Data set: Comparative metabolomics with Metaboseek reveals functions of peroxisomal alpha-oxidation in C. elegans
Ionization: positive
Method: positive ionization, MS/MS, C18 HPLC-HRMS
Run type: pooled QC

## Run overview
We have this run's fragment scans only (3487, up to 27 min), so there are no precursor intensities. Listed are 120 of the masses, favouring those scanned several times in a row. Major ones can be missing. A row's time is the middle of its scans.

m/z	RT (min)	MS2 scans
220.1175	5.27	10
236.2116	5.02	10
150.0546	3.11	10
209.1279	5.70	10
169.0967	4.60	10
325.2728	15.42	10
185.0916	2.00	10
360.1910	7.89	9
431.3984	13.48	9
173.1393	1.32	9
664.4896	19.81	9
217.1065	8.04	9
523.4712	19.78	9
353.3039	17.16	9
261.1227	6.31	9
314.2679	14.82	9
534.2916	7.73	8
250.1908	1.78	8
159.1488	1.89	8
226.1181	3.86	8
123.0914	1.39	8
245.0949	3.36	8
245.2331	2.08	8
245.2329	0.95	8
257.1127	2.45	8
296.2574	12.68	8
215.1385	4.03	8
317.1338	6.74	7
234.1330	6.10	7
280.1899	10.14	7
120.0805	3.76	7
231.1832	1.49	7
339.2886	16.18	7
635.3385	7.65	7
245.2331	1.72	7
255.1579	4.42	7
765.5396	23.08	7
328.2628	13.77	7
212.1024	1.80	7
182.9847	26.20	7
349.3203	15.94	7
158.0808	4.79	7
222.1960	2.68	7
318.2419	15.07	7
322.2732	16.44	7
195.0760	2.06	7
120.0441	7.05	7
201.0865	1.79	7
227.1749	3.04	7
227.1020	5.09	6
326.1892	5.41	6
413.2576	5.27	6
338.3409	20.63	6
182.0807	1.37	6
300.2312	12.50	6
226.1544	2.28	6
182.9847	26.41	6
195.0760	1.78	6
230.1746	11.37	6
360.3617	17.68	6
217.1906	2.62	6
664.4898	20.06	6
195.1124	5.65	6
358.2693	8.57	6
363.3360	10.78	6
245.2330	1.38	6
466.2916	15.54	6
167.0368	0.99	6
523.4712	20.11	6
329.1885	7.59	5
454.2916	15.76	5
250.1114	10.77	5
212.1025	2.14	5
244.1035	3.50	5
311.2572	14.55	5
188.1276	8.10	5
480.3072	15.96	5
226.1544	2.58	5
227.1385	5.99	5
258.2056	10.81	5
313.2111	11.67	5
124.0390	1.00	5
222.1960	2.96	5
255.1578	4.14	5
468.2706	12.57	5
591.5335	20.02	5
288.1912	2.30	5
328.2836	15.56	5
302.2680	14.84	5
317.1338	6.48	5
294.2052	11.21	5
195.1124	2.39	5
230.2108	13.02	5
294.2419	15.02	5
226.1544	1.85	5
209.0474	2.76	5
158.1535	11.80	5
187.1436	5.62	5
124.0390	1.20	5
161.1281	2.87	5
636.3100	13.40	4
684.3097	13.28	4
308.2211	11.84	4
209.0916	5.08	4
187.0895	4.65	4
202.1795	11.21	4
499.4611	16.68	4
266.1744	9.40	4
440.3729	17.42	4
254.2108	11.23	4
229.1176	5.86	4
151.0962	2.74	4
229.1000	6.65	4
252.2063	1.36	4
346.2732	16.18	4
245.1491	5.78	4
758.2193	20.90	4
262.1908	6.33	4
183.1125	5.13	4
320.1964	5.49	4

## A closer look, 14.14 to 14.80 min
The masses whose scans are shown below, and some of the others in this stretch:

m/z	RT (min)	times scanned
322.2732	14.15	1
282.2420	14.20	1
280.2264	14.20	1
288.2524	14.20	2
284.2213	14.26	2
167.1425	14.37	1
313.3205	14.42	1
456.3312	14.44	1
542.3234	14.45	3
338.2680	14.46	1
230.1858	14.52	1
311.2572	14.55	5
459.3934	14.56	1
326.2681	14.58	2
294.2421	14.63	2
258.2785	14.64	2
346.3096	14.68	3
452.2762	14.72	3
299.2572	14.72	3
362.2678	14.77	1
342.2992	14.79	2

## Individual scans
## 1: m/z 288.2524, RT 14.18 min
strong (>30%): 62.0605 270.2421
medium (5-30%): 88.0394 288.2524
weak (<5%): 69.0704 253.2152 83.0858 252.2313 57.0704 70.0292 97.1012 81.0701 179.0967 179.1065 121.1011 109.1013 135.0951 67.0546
Ion C16H34NO3+, likely [M+H]+ of C16H33NO3; structure open. Confidence 0.99. Class: Organonitrogen compounds.
Candidates for C16H33NO3 [M+H]+, with the chance of each:
3-hydroxy-N-(2-hydroxyethyl)tetradecanamide, CCCCCCCCCCCC(O)CC(=O)NCCO (in silico), p=17%
other, p=83%
Peaks:
62.0605: C2H8NO+
88.0394: C3H6NO2+
270.2421: C16H32NO2+ (loss of H2O)
288.2524: precursor

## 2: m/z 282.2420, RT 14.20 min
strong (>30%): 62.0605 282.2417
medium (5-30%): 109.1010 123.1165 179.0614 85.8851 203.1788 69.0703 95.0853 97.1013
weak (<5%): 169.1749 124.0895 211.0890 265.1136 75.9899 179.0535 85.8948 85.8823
Level 3: NAE 15:2 | C17H31NO2 | [M+H]+.
Peaks:
62.0605: C2H8NO+
69.0703: C5H9+
95.0853: C7H11+
97.1013: C7H13+
109.1010: C8H13+
123.1165: C9H15+
203.1788: C15H23+
282.2417: precursor

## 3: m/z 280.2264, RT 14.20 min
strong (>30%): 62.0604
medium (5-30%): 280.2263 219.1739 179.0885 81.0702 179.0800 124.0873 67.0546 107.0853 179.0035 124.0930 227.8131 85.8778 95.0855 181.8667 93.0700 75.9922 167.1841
NAE 15:3, C17H29NO2, [M+H]+; N-acylethanolamine by its class-specific fragments.
Peaks:
62.0604: C2H8NO+
67.0546: C5H7+
81.0702: C6H9+
93.0700: C7H9+
95.0855: C7H11+
107.0853: C8H11+
219.1739: C15H23O+ (loss of C2H7NO)
280.2263: precursor

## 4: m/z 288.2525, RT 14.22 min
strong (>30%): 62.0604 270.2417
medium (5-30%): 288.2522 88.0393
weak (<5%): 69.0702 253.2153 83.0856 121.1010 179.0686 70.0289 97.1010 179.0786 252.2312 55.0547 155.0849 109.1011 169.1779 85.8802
Ion C16H34NO3+, likely [M+H]+ of C16H33NO3; structure open. Confidence 0.98. Class: Organonitrogen compounds.
Candidates for C16H33NO3 [M+H]+, with the chance of each:
3-hydroxy-N-(2-hydroxyethyl)tetradecanamide, CCCCCCCCCCCC(O)CC(=O)NCCO (in silico), p=17%
other, p=83%
Peaks:
62.0604: C2H8NO+
69.0702: C5H9+
88.0393: C3H6NO2+
270.2417: C16H32NO2+ (loss of H2O)
288.2522: precursor

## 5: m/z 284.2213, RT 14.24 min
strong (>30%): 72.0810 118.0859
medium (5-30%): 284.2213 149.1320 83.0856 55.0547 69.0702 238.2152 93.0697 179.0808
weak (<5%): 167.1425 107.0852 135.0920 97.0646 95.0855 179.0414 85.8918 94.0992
The ion is C16H30NO3+. Confidence 1.00.
Candidates for C16H31NO4 [M+H-H2O]+, with the chance of each:
3-hydroxyundecanoyl 2-aminopentanoic acid, CCCCCCCCC(O)CC(=O)NC(CCC)C(=O)O, p=18%
CCCCCCCCC(O)CC(=O)NC(C(=O)O)C(C)C (in silico), p=7%
other, p=75%
Peaks:
55.0547: C4H7+
69.0702: C5H9+
72.0810: C4H10N+
83.0856: C6H11+
93.0697: C7H9+
97.0646: C6H9O+
107.0852: C8H11+
118.0859: C5H12NO2+
149.1320: C11H17+
167.1425: C11H19O+
238.2152: C15H28NO+ (loss of CH2O2)
284.2213: precursor

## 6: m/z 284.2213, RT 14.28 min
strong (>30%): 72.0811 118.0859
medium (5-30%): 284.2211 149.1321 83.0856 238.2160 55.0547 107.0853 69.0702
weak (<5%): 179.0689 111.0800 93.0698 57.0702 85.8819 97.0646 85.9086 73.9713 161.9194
The ion is C16H30NO3+. Confidence 1.00.
Peaks:
55.0547: C4H7+
57.0702: C4H9+
69.0702: C5H9+
72.0811: C4H10N+
83.0856: C6H11+
93.0698: C7H9+
107.0853: C8H11+
111.0800: C7H11O+
118.0859: C5H12NO2+
149.1321: C11H17+
238.2160: C15H28NO+ (loss of CH2O2)
284.2211: precursor

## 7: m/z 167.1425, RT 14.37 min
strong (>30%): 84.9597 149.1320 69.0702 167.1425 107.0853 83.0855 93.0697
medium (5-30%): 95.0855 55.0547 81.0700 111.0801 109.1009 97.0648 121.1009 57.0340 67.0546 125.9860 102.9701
The ion is C11H19O+. Confidence 1.00.
Peaks:
55.0547: C4H7+
57.0340: C3H5O+
67.0546: C5H7+
69.0702: C5H9+ (loss of C6H10O)
81.0700: C6H9+ (loss of C5H10O)
83.0855: C6H11+ (loss of C5H8O)
93.0697: C7H9+ (loss of C4H10O)
95.0855: C7H11+ (loss of C4H8O)
97.0648: C6H9O+ (loss of C5H10)
107.0853: C8H11+ (loss of C3H8O)
109.1009: C8H13+ (loss of C3H6O)
111.0801: C7H11O+ (loss of C4H8)
121.1009: C9H13+ (loss of C2H6O)
149.1320: C11H17+ (loss of H2O)
167.1425: precursor

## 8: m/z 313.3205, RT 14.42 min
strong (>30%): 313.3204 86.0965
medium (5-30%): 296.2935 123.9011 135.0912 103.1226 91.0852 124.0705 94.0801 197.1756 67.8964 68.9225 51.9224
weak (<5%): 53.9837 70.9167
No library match. Formula candidates: C19H41N2O+ 0.94. The first would be C19H40N2O as [M+H]+. Under C19H41N2O+: assigned ions: 296.2935 C19H38NO+, 103.1226 C5H15N2+, 86.0965 C5H12N+. Neutral losses: NH3 to 296.2935.

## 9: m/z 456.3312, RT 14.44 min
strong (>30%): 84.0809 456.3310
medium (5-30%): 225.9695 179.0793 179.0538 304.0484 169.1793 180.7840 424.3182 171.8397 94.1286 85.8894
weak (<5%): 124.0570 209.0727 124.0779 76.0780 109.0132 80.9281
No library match. Formula candidates: C25H46NO6+ 0.09. Low-mass fragments fit 84.0809 C5H10N+.

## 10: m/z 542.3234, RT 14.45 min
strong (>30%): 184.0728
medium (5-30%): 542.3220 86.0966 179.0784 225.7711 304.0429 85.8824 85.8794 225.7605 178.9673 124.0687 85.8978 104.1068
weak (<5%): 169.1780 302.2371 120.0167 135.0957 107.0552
Level 3: LPC 20:5 | C28H48NO7P | [M+H]+.
Peaks:
86.0966: C5H12N+
104.1068: C5H14NO+
184.0728: C5H15NO4P+
542.3220: precursor

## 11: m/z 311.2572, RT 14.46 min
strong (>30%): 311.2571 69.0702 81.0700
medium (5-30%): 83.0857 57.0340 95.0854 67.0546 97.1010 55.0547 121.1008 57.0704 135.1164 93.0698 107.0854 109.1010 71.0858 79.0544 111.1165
A weak lead: MG 16:1, C19H36O4, [M+H-H2O]+. Confidence 0.53.
Peaks:
55.0547: C4H7+
57.0340: C3H5O+
57.0704: C4H9+
67.0546: C5H7+
69.0702: C5H9+
71.0858: C5H11+
79.0544: C6H7+
81.0700: C6H9+
83.0857: C6H11+
93.0698: C7H9+
95.0854: C7H11+
97.1010: C7H13+
107.0854: C8H11+
109.1010: C8H13+
111.1165: C8H15+
121.1008: C9H13+
135.1164: C10H15+
311.2571: precursor

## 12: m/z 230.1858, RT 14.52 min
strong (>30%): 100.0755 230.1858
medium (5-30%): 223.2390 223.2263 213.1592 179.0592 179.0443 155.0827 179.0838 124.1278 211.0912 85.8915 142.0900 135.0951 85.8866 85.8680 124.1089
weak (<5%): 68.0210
Ion C11H24N3O2+, likely [M+H]+ of C11H23N3O2; structure open. Confidence 0.70.
Peaks:
100.0755: C5H10NO+
213.1592: C11H21N2O2+ (loss of NH3)
230.1858: precursor

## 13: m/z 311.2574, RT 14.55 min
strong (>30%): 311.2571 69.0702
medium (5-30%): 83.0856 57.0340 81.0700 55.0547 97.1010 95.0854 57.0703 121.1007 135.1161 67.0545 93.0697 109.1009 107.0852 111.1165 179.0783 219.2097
The ion is C19H35O3+. Possibly formed in the source. Confidence 1.00.
Peaks:
55.0547: C4H7+
57.0340: C3H5O+
57.0703: C4H9+
67.0545: C5H7+
69.0702: C5H9+
81.0700: C6H9+
83.0856: C6H11+
93.0697: C7H9+
95.0854: C7H11+
97.1010: C7H13+
107.0852: C8H11+
109.1009: C8H13+
111.1165: C8H15+
121.1007: C9H13+
135.1161: C10H15+
219.2097: C16H27+ (loss of C3H8O3)
311.2571: precursor

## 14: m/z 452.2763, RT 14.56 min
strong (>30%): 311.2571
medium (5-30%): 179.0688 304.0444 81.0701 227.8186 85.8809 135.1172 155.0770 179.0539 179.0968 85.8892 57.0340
Fragments are those of a lysophosphatidylethanolamine. Mass fits LPE 16:1, C21H42NO7P, as [M+H]+.
Peaks:
57.0340: C3H5O+
81.0701: C6H9+
135.1172: C10H15+
311.2571: C19H35O3+

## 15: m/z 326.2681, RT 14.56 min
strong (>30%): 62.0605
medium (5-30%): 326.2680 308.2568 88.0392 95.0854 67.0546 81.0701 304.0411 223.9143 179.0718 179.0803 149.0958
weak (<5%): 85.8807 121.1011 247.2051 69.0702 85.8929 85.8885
The ion is C19H36NO3+. Confidence 1.00.
Peaks:
62.0605: C2H8NO+
67.0546: C5H7+
69.0702: C5H9+
81.0701: C6H9+
88.0392: C3H6NO2+
95.0854: C7H11+
121.1011: C9H13+
149.0958: C10H13O+
247.2051: C17H27O+
308.2568: C19H34NO2+ (loss of H2O)
326.2680: precursor

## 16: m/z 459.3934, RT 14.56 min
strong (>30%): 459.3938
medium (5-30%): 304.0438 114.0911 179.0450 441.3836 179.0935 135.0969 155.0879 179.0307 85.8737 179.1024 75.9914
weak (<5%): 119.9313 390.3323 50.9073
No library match. No formula scored well. Neutral losses: H2O to 441.3836. Low-mass fragments fit 114.0911 C6H12NO+.

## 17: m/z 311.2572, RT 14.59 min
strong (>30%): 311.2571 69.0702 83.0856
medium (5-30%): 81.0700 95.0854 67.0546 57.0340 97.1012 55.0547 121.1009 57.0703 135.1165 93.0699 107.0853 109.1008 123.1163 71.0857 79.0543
The ion is C19H35O3+. Possibly formed in the source. Confidence 1.00.
Peaks:
55.0547: C4H7+
57.0340: C3H5O+
57.0703: C4H9+
67.0546: C5H7+
69.0702: C5H9+
71.0857: C5H11+
79.0543: C6H7+
81.0700: C6H9+
83.0856: C6H11+
93.0699: C7H9+
95.0854: C7H11+
97.1012: C7H13+
107.0853: C8H11+
109.1008: C8H13+
121.1009: C9H13+
123.1163: C9H15+
135.1165: C10H15+
311.2571: precursor

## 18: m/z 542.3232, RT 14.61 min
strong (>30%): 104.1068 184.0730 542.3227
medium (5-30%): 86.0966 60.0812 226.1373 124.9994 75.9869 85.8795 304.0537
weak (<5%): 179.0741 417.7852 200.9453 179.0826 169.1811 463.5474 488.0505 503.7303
LPC 20:5, C28H48NO7P, [M+H]+; lysophosphatidylcholine by its class-specific fragments.
Peaks:
60.0812: C3H10N+
86.0966: C5H12N+
104.1068: C5H14NO+
124.9994: C2H6O4P+
179.0826: C7H16O3P+
184.0730: C5H15NO4P+
542.3227: precursor

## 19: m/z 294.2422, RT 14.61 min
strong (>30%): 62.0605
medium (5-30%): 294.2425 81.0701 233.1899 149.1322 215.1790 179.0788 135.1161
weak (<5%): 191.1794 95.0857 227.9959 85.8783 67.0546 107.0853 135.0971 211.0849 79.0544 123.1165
Level 3: NAE 16:3 | C18H31NO2 | [M+H]+. The chain is known only by its carbons and double bonds.
Peaks:
62.0605: C2H8NO+
67.0546: C5H7+
81.0701: C6H9+
95.0857: C7H11+
107.0853: C8H11+
135.1161: C10H15+
149.1322: C11H17+
191.1794: C14H23+
215.1790: C16H23+
233.1899: C16H25O+ (loss of C2H7NO)
294.2425: precursor

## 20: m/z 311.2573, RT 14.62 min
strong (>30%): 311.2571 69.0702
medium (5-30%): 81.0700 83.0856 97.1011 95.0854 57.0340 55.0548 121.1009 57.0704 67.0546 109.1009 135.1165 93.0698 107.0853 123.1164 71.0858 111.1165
The ion is C19H35O3+. Possibly formed in the source. Confidence 1.00.
Peaks:
55.0548: C4H7+
57.0340: C3H5O+
57.0704: C4H9+
67.0546: C5H7+
69.0702: C5H9+
71.0858: C5H11+
81.0700: C6H9+
83.0856: C6H11+
93.0698: C7H9+
95.0854: C7H11+
97.1011: C7H13+
107.0853: C8H11+
109.1009: C8H13+
111.1165: C8H15+
121.1009: C9H13+
123.1164: C9H15+
135.1165: C10H15+
311.2571: precursor

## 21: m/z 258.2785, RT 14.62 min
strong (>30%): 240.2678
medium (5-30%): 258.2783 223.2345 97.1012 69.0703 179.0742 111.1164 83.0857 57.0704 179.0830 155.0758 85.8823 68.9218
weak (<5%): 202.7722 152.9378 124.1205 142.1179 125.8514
Ion C16H36NO+, likely [M+H]+ of C16H35NO; structure open. Confidence 0.98.
Candidates for C16H35NO [M+H]+, with the chance of each:
1-aminohexadecan-2-ol, CCCCCCCCCCCCCCC(O)CN, p=34%
other, p=66%
Peaks:
57.0704: C4H9+
69.0703: C5H9+
83.0857: C6H11+
97.1012: C7H13+
111.1164: C8H15+
240.2678: C16H34N+ (loss of H2O)
258.2783: precursor

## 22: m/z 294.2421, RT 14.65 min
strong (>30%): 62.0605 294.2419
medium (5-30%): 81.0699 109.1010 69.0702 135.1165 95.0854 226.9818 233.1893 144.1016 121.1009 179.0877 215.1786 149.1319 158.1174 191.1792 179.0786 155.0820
Level 3: NAE 16:3 | C18H31NO2 | [M+H]+.
Peaks:
62.0605: C2H8NO+
69.0702: C5H9+
81.0699: C6H9+
95.0854: C7H11+
109.1010: C8H13+
121.1009: C9H13+
135.1165: C10H15+
144.1016: C7H14NO2+
149.1319: C11H17+
158.1174: C8H16NO2+
191.1792: C14H23+
215.1786: C16H23+
233.1893: C16H25O+ (loss of C2H7NO)
294.2419: precursor

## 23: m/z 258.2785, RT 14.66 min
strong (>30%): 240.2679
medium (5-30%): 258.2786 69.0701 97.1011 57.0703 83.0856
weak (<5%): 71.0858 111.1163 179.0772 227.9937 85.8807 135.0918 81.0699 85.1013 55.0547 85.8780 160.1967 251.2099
Ion C16H36NO+, likely [M+H]+ of C16H35NO; structure open. Confidence 0.95.
Candidates for C16H35NO [M+H]+, with the chance of each:
1-aminohexadecan-2-ol, CCCCCCCCCCCCCCC(O)CN, p=22%
CCCCCCCCCCCCC(O)CCCN (in silico), p=3%
other, p=75%
Peaks:
57.0703: C4H9+
69.0701: C5H9+
71.0858: C5H11+
83.0856: C6H11+
97.1011: C7H13+
111.1163: C8H15+
240.2679: C16H34N+ (loss of H2O)
258.2786: precursor

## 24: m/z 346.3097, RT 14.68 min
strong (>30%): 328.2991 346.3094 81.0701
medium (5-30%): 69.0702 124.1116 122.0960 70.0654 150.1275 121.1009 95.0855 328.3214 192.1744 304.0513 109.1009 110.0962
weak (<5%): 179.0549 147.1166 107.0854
Ion C23H40NO+, likely [M+H]+ of C23H39NO; structure open. Confidence 0.91.
Peaks:
69.0702: C5H9+
70.0654: C4H8N+
81.0701: C6H9+
95.0855: C7H11+
107.0854: C8H11+
109.1009: C8H13+
110.0962: C7H12N+
121.1009: C9H13+
122.0960: C8H12N+
124.1116: C8H14N+
147.1166: C11H15+
150.1275: C10H16N+
192.1744: C13H22N+
328.2991: C23H38N+ (loss of H2O)
346.3094: precursor

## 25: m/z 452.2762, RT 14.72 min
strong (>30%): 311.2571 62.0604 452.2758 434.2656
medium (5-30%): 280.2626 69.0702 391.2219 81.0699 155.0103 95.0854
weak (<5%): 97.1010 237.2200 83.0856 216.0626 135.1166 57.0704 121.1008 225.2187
lysophosphatidylethanolamine; LPE 16:1; C21H42NO7P; [M+H]+.
Peaks:
62.0604: C2H8NO+
69.0702: C5H9+
81.0699: C6H9+
83.0856: C6H11+
95.0854: C7H11+
97.1010: C7H13+
155.0103: C3H8O5P+
237.2200: C16H29O+
280.2626: C18H34NO+
311.2571: C19H35O3+
434.2656: C21H41NO6P+ (loss of H2O)
452.2758: precursor

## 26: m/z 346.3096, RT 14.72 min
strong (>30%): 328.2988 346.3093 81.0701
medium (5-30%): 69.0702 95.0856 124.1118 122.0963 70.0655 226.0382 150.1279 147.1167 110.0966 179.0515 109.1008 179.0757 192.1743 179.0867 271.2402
Ion C23H40NO+, likely [M+H]+ of C23H39NO; structure open. Confidence 0.91.
Peaks:
69.0702: C5H9+
70.0655: C4H8N+
81.0701: C6H9+
95.0856: C7H11+
109.1008: C8H13+
110.0966: C7H12N+
122.0963: C8H12N+
124.1118: C8H14N+
147.1167: C11H15+
150.1279: C10H16N+
192.1743: C13H22N+
328.2988: C23H38N+ (loss of H2O)
346.3093: precursor

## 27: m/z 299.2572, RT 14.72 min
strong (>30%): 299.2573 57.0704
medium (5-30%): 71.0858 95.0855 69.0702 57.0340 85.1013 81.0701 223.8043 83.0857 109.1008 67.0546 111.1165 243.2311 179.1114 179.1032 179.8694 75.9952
A weak lead: MG 15:0, C18H36O4, [M+H-H2O]+. Confidence 0.51.
Peaks:
57.0340: C3H5O+
57.0704: C4H9+
67.0546: C5H7+
69.0702: C5H9+
71.0858: C5H11+
81.0701: C6H9+
83.0857: C6H11+
85.1013: C6H13+
95.0855: C7H11+
109.1008: C8H13+
111.1165: C8H15+
243.2311: C15H31O2+ (loss of C3H4O)
299.2573: precursor

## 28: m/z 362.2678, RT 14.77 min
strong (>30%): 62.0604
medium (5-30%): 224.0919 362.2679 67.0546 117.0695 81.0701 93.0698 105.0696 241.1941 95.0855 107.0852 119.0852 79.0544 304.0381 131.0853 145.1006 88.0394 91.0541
The ion is C22H36NO3+. Confidence 1.00.
Peaks:
62.0604: C2H8NO+
67.0546: C5H7+
79.0544: C6H7+
81.0701: C6H9+
88.0394: C3H6NO2+
91.0541: C7H7+
93.0698: C7H9+
95.0855: C7H11+
105.0696: C8H9+
107.0852: C8H11+
117.0695: C9H9+
119.0852: C9H11+
131.0853: C10H11+
145.1006: C11H13+
241.1941: C18H25+
362.2679: precursor

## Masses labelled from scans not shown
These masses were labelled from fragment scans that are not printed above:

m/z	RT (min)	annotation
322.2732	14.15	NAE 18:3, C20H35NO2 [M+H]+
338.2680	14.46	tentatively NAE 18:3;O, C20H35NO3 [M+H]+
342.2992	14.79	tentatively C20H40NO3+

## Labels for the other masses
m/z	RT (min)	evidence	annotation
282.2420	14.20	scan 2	NAE 15:2, C17H31NO2 [M+H]+
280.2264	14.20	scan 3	NAE 15:3, C17H29NO2 [M+H]+
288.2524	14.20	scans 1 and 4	probably C16H33NO3 [M+H]+
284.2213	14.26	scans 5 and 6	C16H30NO3+
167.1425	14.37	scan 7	C11H19O+
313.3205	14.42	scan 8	unknown
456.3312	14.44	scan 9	unknown
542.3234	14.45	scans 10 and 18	LPC 20:5, C28H48NO7P [M+H]+
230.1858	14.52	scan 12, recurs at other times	probably C11H23N3O2 [M+H]+ (perhaps background, or a peak's tail)
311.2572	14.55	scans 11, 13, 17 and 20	tentatively MG 16:1, C19H36O4 [M+H-H2O]+
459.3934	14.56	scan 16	unknown
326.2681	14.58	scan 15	C19H36NO3+
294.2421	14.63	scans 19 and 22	NAE 16:3, C18H31NO2 [M+H]+
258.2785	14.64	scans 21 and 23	probably C16H35NO [M+H]+
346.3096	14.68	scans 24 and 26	probably C23H39NO [M+H]+
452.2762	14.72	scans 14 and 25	LPE 16:1, C21H42NO7P [M+H]+
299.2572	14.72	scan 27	tentatively MG 15:0, C18H36O4 [M+H-H2O]+
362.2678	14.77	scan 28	C22H36NO3+